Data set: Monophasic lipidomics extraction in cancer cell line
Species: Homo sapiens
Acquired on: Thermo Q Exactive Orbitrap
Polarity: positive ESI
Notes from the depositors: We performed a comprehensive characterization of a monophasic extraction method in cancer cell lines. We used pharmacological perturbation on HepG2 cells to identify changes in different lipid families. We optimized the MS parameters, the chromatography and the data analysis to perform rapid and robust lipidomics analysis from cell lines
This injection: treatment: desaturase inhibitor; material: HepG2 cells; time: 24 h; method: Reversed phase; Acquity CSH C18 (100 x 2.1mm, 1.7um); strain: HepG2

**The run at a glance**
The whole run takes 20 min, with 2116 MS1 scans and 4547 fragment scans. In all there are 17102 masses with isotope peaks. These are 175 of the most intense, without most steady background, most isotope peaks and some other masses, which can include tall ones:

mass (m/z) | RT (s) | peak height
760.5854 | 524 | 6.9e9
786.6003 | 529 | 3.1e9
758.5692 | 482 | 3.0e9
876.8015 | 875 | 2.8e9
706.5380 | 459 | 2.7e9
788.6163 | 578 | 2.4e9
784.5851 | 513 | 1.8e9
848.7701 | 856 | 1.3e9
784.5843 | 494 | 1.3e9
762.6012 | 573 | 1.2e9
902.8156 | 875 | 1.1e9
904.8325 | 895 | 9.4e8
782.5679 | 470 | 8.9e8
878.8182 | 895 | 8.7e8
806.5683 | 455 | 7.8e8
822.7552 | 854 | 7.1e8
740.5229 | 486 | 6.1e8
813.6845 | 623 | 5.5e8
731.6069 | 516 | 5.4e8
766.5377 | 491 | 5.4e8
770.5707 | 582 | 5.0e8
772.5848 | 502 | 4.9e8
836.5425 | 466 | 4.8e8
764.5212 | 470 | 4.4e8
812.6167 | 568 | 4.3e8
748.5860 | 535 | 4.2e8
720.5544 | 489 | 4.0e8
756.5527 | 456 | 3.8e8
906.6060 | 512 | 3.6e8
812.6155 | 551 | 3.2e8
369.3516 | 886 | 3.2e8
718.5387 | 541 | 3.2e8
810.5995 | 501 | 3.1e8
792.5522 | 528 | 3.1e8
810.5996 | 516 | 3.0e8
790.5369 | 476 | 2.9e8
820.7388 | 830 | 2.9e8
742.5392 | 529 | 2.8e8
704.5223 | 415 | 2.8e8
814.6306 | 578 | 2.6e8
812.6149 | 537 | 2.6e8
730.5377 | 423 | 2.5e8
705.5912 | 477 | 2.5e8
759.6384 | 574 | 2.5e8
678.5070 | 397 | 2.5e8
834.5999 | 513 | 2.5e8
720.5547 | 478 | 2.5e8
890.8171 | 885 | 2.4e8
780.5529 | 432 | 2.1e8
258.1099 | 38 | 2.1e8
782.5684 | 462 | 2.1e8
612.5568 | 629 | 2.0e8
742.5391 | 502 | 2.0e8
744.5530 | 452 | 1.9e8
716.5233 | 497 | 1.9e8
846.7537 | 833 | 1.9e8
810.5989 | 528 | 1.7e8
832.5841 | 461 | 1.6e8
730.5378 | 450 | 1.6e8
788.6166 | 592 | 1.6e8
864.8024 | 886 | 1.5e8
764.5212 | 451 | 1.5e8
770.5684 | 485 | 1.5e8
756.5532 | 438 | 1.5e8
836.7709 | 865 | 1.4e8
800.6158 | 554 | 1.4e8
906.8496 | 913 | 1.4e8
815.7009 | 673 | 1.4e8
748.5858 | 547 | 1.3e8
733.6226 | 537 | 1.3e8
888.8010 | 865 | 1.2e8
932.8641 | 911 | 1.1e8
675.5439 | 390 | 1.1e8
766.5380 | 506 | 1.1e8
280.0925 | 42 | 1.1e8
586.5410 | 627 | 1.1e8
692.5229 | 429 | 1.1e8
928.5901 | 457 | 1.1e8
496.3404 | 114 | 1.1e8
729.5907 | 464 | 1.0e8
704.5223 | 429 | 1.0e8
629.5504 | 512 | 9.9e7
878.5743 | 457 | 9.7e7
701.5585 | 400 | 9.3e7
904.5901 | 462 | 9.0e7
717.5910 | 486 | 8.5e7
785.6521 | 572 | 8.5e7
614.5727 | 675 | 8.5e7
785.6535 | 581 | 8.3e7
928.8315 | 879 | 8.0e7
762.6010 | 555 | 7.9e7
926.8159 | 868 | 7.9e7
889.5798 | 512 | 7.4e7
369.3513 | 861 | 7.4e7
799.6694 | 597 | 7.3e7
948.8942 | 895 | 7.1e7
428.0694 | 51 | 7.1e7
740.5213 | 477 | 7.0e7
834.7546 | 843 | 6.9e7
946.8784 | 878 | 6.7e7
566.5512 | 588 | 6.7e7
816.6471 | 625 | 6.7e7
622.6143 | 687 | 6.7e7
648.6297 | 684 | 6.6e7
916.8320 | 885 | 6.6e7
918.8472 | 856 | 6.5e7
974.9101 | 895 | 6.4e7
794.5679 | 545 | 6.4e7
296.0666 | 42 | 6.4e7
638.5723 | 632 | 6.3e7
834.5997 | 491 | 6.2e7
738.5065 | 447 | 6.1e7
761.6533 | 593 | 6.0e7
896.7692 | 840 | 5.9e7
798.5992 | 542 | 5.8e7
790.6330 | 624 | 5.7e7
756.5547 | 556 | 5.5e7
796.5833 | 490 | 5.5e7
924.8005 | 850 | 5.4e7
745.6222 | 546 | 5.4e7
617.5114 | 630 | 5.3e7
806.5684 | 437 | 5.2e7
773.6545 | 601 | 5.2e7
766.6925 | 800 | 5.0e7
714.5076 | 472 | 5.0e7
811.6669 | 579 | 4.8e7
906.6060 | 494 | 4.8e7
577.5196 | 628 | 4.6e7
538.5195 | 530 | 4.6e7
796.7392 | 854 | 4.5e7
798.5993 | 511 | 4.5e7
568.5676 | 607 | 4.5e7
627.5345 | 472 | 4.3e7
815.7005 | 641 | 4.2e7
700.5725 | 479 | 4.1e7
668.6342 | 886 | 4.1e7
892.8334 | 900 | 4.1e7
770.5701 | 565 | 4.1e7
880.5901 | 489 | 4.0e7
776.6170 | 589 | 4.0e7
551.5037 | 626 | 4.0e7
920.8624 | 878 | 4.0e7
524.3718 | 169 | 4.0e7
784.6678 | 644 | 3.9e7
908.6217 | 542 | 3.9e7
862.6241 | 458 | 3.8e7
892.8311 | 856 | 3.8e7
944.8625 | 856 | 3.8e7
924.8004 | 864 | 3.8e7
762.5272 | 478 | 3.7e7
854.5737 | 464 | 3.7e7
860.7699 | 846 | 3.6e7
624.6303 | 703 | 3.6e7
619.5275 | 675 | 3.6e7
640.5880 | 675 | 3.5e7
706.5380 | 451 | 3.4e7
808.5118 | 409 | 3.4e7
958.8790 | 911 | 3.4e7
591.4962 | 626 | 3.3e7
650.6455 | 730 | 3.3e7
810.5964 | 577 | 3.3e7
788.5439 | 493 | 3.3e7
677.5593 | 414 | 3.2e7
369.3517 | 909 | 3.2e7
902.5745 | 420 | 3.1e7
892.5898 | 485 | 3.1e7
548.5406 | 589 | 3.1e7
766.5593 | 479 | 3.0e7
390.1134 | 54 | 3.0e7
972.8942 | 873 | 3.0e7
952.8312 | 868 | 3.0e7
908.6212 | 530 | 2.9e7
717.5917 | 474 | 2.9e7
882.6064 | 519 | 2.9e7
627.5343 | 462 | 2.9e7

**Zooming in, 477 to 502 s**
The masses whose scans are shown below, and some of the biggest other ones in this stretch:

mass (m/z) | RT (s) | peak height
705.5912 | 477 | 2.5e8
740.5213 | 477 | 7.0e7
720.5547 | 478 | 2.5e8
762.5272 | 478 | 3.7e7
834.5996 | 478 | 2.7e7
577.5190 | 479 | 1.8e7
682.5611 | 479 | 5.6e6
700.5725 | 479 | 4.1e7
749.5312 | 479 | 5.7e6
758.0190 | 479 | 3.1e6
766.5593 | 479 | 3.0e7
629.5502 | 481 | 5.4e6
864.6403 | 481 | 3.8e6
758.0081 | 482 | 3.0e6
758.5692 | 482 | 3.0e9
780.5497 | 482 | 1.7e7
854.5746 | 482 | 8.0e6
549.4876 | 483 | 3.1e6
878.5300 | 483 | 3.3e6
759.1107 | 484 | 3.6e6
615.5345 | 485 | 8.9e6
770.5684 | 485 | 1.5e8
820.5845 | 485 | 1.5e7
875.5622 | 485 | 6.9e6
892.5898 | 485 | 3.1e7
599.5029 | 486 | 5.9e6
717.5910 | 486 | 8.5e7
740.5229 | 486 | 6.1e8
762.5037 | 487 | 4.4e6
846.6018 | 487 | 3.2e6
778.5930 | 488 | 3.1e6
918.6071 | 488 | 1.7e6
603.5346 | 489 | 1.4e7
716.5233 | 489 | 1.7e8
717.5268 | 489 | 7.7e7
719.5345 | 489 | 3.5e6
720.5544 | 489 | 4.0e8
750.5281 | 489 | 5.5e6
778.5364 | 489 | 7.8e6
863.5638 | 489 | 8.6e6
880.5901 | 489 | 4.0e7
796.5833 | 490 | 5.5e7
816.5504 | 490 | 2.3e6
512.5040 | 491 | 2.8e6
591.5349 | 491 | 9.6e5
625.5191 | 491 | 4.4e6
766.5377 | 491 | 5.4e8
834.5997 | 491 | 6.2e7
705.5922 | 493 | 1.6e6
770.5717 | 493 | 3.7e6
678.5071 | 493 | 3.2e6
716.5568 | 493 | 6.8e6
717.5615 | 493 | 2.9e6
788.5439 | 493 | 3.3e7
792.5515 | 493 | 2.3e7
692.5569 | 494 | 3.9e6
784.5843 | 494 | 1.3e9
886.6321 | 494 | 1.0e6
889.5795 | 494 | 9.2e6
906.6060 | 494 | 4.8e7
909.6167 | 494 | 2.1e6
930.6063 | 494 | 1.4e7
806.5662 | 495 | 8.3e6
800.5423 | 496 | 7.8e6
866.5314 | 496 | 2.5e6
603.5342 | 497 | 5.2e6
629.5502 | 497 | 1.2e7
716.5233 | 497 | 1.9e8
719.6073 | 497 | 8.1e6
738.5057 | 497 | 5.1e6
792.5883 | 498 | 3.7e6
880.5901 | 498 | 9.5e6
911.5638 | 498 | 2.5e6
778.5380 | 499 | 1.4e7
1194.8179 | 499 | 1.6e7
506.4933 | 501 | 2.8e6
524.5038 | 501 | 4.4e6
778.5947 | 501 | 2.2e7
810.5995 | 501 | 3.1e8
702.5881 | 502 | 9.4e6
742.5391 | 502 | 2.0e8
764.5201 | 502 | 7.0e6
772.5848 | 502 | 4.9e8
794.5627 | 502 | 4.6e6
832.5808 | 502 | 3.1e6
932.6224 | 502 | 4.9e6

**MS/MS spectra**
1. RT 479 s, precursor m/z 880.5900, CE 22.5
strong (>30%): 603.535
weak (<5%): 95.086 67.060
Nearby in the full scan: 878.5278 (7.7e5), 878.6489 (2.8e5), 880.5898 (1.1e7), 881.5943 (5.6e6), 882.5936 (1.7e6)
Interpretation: Level 3: PI 36:2 | C45H83O13P | [M+NH4]+.
Peak formulas, by exact mass: 603.535: C39H71O4+

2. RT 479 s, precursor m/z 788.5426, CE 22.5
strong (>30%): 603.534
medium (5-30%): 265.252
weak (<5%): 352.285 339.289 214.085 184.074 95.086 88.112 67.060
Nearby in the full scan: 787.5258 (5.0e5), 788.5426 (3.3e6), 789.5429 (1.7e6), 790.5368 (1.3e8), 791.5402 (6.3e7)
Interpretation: Composition C42H79NO10P+; not identified further. Likely class: Glycerophospholipids.
Peak formulas, by exact mass: 88.112: C5H14N+; 95.086: C7H11+; 184.074: C5H15NO4P+; 265.252: C18H33O+; 339.289: C21H39O3+; 603.534: C39H71O4+

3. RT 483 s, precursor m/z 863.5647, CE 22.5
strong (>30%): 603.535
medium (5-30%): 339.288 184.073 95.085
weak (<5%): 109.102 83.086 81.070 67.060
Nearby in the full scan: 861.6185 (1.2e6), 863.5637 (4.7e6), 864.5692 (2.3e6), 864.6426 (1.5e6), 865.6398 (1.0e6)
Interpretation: Appears at about the same time as scan 1, and the two masses fit one molecule, C45H83O13P, as [M+NH4]+ there and [M+H]+ here. Likely the lipid PI 36:2 (C45H83O13P, [M+H]+).
Peak formulas, by exact mass: 95.085: C7H11+; 339.288: C21H39O3+; 603.535: C39H71O4+

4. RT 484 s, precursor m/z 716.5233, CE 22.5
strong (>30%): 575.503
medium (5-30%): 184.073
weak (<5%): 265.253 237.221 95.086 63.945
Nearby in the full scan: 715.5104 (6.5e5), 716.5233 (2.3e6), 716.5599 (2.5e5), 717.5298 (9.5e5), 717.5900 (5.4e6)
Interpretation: Composition C39H75NO8P+; not identified further. Likely class: Glycerophospholipids.
Peak formulas, by exact mass: 184.073: C5H15NO4P+; 575.503: C37H67O4+

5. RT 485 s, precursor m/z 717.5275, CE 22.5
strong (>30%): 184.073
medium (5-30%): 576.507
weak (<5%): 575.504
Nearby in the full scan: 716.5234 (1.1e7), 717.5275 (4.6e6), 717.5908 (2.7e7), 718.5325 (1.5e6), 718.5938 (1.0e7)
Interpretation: Composition C39H75NO8P+; not identified further. Likely class: Glycerophospholipids. The selected precursor is its M+1 isotope peak. The spectrum may be mixed.

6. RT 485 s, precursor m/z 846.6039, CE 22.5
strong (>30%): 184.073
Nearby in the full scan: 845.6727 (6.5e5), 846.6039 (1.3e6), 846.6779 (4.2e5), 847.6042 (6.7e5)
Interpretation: Tentative composition C49H85NO8P+.
Peak formulas, by exact mass: 184.073: C5H15NO4P+

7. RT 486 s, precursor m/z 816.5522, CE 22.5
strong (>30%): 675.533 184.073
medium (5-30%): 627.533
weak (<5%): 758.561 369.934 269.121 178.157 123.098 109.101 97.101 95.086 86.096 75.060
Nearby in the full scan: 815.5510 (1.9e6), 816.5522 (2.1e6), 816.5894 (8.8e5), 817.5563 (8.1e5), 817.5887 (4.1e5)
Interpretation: Composition C47H79NO8P+; not identified further. Likely class: Glycerophospholipids.
Peak formulas, by exact mass: 184.073: C5H15NO4P+; 627.533: C41H71O4+

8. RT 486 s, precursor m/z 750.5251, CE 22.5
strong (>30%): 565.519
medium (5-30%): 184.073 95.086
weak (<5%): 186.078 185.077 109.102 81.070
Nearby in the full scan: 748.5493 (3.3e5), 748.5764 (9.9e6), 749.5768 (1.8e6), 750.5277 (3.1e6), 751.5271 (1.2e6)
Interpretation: Level 3: PS 33:0 | C39H76NO10P | [M+H]+. Sum composition; the individual chains are not resolved.
Peak formulas, by exact mass: 95.086: C7H11+; 565.519: C36H69O4+

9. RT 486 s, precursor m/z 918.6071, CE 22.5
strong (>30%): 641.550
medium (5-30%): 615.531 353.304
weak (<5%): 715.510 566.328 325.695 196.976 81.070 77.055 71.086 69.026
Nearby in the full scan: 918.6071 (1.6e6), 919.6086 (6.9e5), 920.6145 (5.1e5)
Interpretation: Fragments are those of a phosphatidylinositol. Mass fits PI 39:4, C48H85O13P, as [M+NH4]+.
Peak formulas, by exact mass: 353.304: C22H41O3+; 615.531: C40H71O4+; 641.550: C42H73O4+

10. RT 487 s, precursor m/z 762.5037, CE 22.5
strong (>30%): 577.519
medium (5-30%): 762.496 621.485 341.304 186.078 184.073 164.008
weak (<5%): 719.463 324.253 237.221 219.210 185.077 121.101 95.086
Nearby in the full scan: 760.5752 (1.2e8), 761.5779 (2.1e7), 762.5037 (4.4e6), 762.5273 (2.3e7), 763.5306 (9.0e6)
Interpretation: Composition C41H74NNaO8P+; not identified further. Likely class: Glycerophospholipids. This ion alone may not settle the call.
Peak formulas, by exact mass: 164.008: C2H8NNaO4P+; 341.304: C21H41O3+; 621.485: C39H66NaO4+; 719.463: C39H69NaO8P+ (C2H5N lost); 762.496: C41H74NNaO8P+ (precursor)

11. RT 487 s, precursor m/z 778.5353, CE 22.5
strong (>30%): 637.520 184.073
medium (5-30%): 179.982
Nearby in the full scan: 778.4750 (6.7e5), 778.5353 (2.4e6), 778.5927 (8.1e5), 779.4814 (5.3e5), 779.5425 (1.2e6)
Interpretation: Composition C44H77NO8P+; not identified further. Likely class: Glycerophospholipids.
Peak formulas, by exact mass: 184.073: C5H15NO4P+; 637.520: C42H69O4+

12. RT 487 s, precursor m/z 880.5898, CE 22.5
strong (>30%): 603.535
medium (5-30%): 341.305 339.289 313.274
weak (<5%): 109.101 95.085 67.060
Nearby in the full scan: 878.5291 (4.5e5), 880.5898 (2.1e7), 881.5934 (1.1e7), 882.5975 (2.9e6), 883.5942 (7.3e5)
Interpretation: Fragments are those of a phosphatidylinositol. Mass fits PI 36:2, C45H83O13P, as [M+NH4]+.
Peak formulas, by exact mass: 313.274: C19H37O3+; 339.289: C21H39O3+; 341.305: C21H41O3+; 603.535: C39H71O4+

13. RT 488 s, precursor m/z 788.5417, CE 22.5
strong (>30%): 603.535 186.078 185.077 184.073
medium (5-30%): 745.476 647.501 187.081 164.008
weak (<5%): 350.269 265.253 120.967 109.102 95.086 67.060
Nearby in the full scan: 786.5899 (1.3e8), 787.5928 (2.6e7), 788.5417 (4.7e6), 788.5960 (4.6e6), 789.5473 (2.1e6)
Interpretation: Level 3: PS 36:2 | C42H78NO10P | [M+H]+. Only the total of carbons and double bonds is known.
Peak formulas, by exact mass: 603.535: C39H71O4+; 647.501: C36H72O7P+

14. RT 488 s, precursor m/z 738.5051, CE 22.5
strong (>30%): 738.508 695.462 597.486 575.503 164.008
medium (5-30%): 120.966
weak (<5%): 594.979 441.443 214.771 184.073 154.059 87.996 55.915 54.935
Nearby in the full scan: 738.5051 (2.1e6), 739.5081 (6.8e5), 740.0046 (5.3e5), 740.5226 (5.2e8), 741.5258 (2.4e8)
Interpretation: Likely formula C39H74NO8P ([M+Na]+, ion C39H74NNaO8P+). Likely class: Glycerophospholipids.
Peak formulas, by exact mass: 164.008: C2H8NNaO4P+; 695.462: C37H69NaO8P+ (C2H5N lost); 738.508: C39H74NNaO8P+ (precursor)

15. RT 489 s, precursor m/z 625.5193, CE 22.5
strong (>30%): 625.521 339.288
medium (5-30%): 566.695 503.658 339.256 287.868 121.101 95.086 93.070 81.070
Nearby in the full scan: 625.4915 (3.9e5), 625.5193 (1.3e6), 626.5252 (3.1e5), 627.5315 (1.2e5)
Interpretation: Tentative composition C41H69O4+.
Peak formulas, by exact mass: 81.070: C6H9+; 93.070: C7H9+; 95.086: C7H11+; 121.101: C9H13+; 339.288: C21H39O3+; 625.521: C41H69O4+ (precursor)

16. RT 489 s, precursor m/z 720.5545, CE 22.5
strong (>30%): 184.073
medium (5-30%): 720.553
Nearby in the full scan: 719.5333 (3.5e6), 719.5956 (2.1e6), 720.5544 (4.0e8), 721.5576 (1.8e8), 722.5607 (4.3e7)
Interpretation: Composition C39H79NO8P+; not identified further. Likely class: Glycerophospholipids.
Peak formulas, by exact mass: 184.073: C5H15NO4P+; 720.553: C39H79NO8P+ (precursor)

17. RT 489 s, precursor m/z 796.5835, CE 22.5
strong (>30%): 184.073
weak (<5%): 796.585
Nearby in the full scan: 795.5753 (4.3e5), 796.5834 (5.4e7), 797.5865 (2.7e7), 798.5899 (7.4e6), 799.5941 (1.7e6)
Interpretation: Tentative composition C45H83NO8P+.
Peak formulas, by exact mass: 184.073: C5H15NO4P+; 796.585: C45H83NO8P+ (precursor)

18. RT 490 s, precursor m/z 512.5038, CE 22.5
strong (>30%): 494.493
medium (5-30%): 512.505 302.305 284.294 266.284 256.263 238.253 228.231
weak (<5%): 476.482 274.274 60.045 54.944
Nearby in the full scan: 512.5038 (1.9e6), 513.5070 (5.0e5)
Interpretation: Lipid Cer 32:0;O2 (C32H65NO3, [M+H]+); chains and positions are not fixed.
Peak formulas, by exact mass: 60.045: C2H6NO+; 228.231: C14H30NO+; 238.253: C16H32N+; 256.263: C16H34NO+; 266.284: C18H36N+; 284.294: C18H38NO+; 302.305: C18H40NO2+; 476.482: C32H62NO+ (2 H2O lost); 494.493: C32H64NO2+ (H2O lost); 512.505: C32H66NO3+ (precursor)

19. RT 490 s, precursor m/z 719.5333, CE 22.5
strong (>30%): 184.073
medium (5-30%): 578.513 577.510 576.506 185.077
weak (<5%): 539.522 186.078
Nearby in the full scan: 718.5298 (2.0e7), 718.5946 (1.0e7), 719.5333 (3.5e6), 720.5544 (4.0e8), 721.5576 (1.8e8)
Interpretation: Composition C38H76N2O8P+; not identified further. This ion alone may not settle the call.
Peak formulas, by exact mass: 184.073: C5H15NO4P+; 578.513: C36H68NO4+

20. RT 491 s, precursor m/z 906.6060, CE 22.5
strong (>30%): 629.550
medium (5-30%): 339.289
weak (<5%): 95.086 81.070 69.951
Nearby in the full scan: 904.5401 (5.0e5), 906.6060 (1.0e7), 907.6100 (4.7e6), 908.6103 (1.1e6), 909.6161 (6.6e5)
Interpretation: Fragments are those of a phosphatidylinositol. Mass fits PI 38:3, C47H85O13P, as [M+NH4]+.
Peak formulas, by exact mass: 339.289: C21H39O3+; 629.550: C41H73O4+

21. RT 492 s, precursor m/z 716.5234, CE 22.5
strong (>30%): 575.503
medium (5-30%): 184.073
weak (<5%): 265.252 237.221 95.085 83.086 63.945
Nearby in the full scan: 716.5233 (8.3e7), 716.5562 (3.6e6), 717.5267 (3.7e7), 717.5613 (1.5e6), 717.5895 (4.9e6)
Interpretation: Comes out with scan 14, and the two masses fit one molecule, C39H74NO8P, as [M+Na]+ there and [M+H]+ here. The ion is then C39H75NO8P+.
Peak formulas, by exact mass: 184.073: C5H15NO4P+; 575.503: C37H67O4+

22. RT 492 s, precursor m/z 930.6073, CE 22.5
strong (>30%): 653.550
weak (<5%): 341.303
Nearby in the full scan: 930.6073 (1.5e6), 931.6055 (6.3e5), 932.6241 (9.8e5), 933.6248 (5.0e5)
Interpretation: [M+NH4]+ of PI 40:5, C49H85O13P (rule-based lipid annotation). Only the total of carbons and double bonds is known.

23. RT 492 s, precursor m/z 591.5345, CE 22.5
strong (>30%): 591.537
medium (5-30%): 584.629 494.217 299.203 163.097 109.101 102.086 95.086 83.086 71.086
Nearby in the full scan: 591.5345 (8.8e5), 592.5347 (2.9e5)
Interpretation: Tentative composition C38H71O4+.
Peak formulas, by exact mass: 71.086: C5H11+; 83.086: C6H11+; 95.086: C7H11+; 109.101: C8H13+; 163.097: C7H15O4+; 591.537: C38H71O4+ (precursor)

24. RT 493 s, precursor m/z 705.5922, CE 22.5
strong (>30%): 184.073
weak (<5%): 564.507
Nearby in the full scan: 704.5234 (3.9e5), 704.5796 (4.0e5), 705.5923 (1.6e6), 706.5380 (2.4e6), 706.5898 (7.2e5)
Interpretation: Composition C39H82N2O6P+; not identified further. Likely class: Sphingolipids.
Peak formulas, by exact mass: 184.073: C5H15NO4P+

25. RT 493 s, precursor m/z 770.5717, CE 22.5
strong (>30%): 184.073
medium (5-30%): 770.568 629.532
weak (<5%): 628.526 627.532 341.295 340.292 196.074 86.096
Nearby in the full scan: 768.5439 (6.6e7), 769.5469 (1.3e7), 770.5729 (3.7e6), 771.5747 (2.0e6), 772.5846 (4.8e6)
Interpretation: Composition C43H81NO8P+; not identified further. Likely class: Glycerophospholipids.
Peak formulas, by exact mass: 184.073: C5H15NO4P+; 770.568: C43H81NO8P+ (precursor)

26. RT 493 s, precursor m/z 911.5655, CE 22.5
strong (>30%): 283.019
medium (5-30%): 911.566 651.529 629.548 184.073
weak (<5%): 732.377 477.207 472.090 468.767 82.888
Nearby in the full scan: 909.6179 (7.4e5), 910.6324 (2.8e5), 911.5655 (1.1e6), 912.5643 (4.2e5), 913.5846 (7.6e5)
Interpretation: Lipid PI 38:3 (C47H85O13P, [M+Na]+); chains and positions are not fixed.
Peak formulas, by exact mass: 283.019: C6H13NaO9P+; 911.566: C47H85NaO13P+ (precursor)

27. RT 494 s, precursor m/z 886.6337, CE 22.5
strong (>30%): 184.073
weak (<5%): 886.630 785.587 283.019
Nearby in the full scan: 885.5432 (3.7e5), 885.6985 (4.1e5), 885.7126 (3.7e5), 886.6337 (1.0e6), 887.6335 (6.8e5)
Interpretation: Lipid: PC 44:8 (C52H88NO8P, [M+H]+). Sum composition; the individual chains are not resolved.
Peak formulas, by exact mass: 184.073: C5H15NO4P+; 886.630: C52H89NO8P+ (precursor)

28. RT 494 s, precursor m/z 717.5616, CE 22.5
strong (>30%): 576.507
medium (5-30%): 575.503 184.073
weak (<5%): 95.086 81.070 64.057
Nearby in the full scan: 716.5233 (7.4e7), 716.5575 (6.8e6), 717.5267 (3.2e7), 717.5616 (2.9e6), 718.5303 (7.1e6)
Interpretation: Candidate ion formulas, none certain: C39H77N2O9+ 0.23. The spectrum may be mixed.

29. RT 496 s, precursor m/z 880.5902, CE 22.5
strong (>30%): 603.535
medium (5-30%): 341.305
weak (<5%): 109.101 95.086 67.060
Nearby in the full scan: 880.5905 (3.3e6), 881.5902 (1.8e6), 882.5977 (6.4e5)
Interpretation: Fragments are those of a phosphatidylinositol. Mass fits PI 36:2, C45H83O13P, as [M+NH4]+.
Peak formulas, by exact mass: 341.305: C21H41O3+; 603.535: C39H71O4+

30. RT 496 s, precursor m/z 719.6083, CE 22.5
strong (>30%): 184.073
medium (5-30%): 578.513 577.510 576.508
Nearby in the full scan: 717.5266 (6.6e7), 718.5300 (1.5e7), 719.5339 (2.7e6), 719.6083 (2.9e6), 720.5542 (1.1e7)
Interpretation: Fragments are those of a sphingomyelin. Mass fits SM 35:0;O2, C40H83N2O6P, as [M+H]+.
Peak formulas, by exact mass: 184.073: C5H15NO4P+

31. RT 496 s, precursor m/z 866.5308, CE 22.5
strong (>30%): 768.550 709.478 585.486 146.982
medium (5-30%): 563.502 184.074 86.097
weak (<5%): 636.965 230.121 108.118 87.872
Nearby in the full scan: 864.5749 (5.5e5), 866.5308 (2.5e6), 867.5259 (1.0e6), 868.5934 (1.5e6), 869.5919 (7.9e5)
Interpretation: Mass differences fit H3PO4 to 768.550. By mass alone: 86.097 C5H12N+.

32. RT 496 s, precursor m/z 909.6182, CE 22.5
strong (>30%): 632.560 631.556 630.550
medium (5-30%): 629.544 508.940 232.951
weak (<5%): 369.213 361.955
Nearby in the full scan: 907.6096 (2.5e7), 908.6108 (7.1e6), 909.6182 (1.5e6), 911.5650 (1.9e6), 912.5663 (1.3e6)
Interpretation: Composition C46H90N2O13P+; not identified further. This ion alone may not settle the call.
Peak formulas, by exact mass: 629.544: C36H73N2O6+; 632.560: C40H74NO4+

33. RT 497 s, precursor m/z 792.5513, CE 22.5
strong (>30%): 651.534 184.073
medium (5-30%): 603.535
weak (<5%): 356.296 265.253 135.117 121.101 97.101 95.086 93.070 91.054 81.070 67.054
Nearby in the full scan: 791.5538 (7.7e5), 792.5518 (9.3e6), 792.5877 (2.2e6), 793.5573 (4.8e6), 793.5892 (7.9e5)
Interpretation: Composition C43H80NNaO8P+; not identified further. Likely class: Glycerophospholipids. This ion alone may not settle the call.

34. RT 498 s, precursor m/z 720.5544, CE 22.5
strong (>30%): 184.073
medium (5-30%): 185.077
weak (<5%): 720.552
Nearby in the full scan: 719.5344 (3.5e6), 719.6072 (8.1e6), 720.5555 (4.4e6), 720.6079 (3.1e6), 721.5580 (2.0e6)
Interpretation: phosphatidylcholine; PC 31:0; C39H78NO8P; [M+H]+. Sum composition; the individual chains are not resolved.
Peak formulas, by exact mass: 184.073: C5H15NO4P+; 720.552: C39H79NO8P+ (precursor)

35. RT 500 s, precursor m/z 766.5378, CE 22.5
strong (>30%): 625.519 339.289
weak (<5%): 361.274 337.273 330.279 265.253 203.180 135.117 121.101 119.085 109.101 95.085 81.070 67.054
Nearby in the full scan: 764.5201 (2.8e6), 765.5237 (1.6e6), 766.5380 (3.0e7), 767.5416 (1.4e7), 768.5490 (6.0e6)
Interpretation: phosphatidylethanolamine; PE 38:5; C43H76NO8P; [M+H]+.
Peak formulas, by exact mass: 121.101: C9H13+; 203.180: C15H23+; 339.289: C21H39O3+; 361.274: C23H37O3+; 625.519: C41H69O4+

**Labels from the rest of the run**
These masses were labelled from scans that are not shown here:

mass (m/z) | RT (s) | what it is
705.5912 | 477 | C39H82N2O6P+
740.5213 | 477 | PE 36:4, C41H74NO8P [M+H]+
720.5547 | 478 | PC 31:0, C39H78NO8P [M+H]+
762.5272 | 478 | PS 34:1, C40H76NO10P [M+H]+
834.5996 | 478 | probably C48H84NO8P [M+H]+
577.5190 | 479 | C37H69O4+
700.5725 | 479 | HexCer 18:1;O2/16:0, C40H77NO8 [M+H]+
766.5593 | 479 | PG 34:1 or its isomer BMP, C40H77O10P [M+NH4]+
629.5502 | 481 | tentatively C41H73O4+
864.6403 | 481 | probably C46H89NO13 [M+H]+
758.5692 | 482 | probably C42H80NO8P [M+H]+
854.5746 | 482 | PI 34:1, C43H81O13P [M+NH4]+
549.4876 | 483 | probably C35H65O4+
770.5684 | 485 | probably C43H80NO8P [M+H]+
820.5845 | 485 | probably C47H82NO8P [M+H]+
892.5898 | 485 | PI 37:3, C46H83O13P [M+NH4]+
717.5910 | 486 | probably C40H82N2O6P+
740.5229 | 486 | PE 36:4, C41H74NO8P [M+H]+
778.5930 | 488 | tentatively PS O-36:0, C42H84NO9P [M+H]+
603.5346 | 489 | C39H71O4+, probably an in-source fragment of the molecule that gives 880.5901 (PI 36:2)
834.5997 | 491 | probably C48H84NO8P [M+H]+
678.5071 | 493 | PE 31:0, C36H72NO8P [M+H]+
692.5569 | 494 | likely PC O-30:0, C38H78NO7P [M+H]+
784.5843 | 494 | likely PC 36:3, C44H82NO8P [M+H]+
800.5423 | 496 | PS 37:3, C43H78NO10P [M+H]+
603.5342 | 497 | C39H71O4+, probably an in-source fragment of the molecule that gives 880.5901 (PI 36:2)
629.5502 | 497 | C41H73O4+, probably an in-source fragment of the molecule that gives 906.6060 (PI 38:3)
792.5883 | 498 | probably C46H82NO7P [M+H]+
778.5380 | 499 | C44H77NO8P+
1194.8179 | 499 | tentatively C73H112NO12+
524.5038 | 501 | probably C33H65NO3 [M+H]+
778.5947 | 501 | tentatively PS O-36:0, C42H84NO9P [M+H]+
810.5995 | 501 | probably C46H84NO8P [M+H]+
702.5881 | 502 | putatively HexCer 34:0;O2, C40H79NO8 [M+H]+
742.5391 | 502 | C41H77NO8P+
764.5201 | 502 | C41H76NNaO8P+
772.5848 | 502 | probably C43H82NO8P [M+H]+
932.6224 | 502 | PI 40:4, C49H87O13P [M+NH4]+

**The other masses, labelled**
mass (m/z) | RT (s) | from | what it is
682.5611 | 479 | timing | probably [M+H-H2O]+ of the molecule that gives 700.5725 (HexCer 18:1;O2/16:0)
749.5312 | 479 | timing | probably [M+H]+ of the molecule that gives 766.5593 (PG 34:1 or its isomer BMP)
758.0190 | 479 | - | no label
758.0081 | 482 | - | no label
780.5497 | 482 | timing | probably [M+Na]+ of the molecule that gives 758.5692 (C42H80NO8P)
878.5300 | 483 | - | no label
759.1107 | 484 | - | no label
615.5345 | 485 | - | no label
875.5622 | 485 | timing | probably [M+H]+ of the molecule that gives 892.5898 (PI 37:3)
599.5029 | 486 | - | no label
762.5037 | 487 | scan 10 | probably C41H74NNaO8P+
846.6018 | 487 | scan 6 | tentatively C49H85NO8P+
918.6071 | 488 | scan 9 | PI 39:4, C48H85O13P [M+NH4]+
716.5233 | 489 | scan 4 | C39H75NO8P+
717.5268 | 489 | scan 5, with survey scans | probably an isotope peak of 716.5233
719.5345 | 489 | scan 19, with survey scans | probably an isotope peak of 716.5233, and not the ion that its scan alone suggests
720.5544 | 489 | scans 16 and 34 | PC 31:0, C39H78NO8P [M+H]+
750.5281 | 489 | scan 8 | PS 33:0, C39H76NO10P [M+H]+
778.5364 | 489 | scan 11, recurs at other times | C44H77NO8P+ (perhaps background, or a peak's tail)
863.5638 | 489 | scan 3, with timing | probably [M+H]+ of the molecule that gives 880.5901 (PI 36:2)
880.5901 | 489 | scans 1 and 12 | PI 36:2, C45H83O13P [M+NH4]+
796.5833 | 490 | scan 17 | tentatively C45H83NO8P+
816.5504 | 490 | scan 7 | C47H79NO8P+
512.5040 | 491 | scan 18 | Cer 32:0;O2, C32H65NO3 [M+H]+
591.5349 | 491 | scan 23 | tentatively C38H71O4+
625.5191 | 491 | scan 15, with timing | C41H69O4+, probably an in-source fragment of the molecule that gives 766.5377 (PE 38:5)
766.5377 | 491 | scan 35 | PE 38:5, C43H76NO8P [M+H]+
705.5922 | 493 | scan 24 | C39H82N2O6P+
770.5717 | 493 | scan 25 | C43H81NO8P+
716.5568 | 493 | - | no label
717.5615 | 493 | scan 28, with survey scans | probably an isotope peak of 716.5568
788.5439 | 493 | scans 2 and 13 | PS 36:2, C42H78NO10P [M+H]+
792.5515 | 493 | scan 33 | probably C43H80NNaO8P+
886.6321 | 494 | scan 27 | PC 44:8, C52H88NO8P [M+H]+
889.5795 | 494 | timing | probably [M+H]+ of the molecule that gives 906.6060 (PI 38:3)
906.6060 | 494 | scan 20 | PI 38:3, C47H85O13P [M+NH4]+
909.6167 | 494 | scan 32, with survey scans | probably an isotope peak of 906.6060, and not the ion that its scan alone suggests
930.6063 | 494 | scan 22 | PI 40:5, C49H85O13P [M+NH4]+
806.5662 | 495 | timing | probably [M+Na]+ of the molecule that gives 784.5843 (likely PC 36:3)
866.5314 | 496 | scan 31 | no label
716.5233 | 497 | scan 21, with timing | probably [M+H]+ of the molecule that gives 738.5057 (C39H74NO8P)
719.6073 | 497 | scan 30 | SM 35:0;O2, C40H83N2O6P [M+H]+
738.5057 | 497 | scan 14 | probably C39H74NO8P [M+Na]+
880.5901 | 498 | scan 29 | PI 36:2, C45H83O13P [M+NH4]+
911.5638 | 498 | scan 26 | PI 38:3, C47H85O13P [M+Na]+
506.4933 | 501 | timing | probably [M+H-H2O]+ of the molecule that gives 524.5038 (C33H65NO3)
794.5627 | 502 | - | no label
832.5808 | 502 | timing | probably [M+Na]+ of the molecule that gives 810.5995 (C46H84NO8P)

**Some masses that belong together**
- At 479 s, 2 masses probably come from one molecule, HexCer 18:1;O2/16:0 (C40H77NO8): 700.5725 [M+H]+ and 682.5611 [M+H-H2O]+.
- At 479 s, 2 masses probably come from one molecule, PG 34:1 or its isomer BMP (C40H77O10P): 766.5593 [M+NH4]+ and 749.5312 [M+H]+.
- At 482 s, 2 masses probably come from one molecule, C42H80NO8P: 758.5692 [M+H]+ and 780.5497 [M+Na]+.
- At 485 s, 2 masses probably come from one molecule, PI 37:3 (C46H83O13P): 892.5898 [M+NH4]+ and 875.5622 [M+H]+.
- At 489 s, 3 masses probably come from one molecule, PI 36:2 (C45H83O13P): 880.5901 [M+NH4]+, 863.5638 [M+H]+ and 603.5346 fragment.
- At 491 s, 2 masses probably come from one molecule, PE 38:5 (C43H76NO8P): 766.5377 [M+H]+ and 625.5191 fragment.
- At 494 s, 3 masses probably come from one molecule, PI 38:3 (C47H85O13P): 906.6060 [M+NH4]+, 889.5795 [M+H]+ and 629.5502 fragment.
- At 494 s, 2 masses probably come from one molecule, likely PC 36:3 (C44H82NO8P): 784.5843 [M+H]+ and 806.5662 [M+Na]+.
- At 497 s, 2 masses probably come from one molecule, C39H74NO8P: 738.5057 [M+Na]+ and 716.5233 [M+H]+.
- At 498 s, 2 masses probably come from one molecule, PI 36:2 (C45H83O13P): 880.5901 [M+NH4]+ and 603.5342 fragment.
- At 501 s, 2 masses probably come from one molecule, C46H84NO8P: 810.5995 [M+H]+ and 832.5808 [M+Na]+.
- At 501 s, 2 masses probably come from one molecule, C33H65NO3: 524.5038 [M+H]+ and 506.4933 [M+H-H2O]+.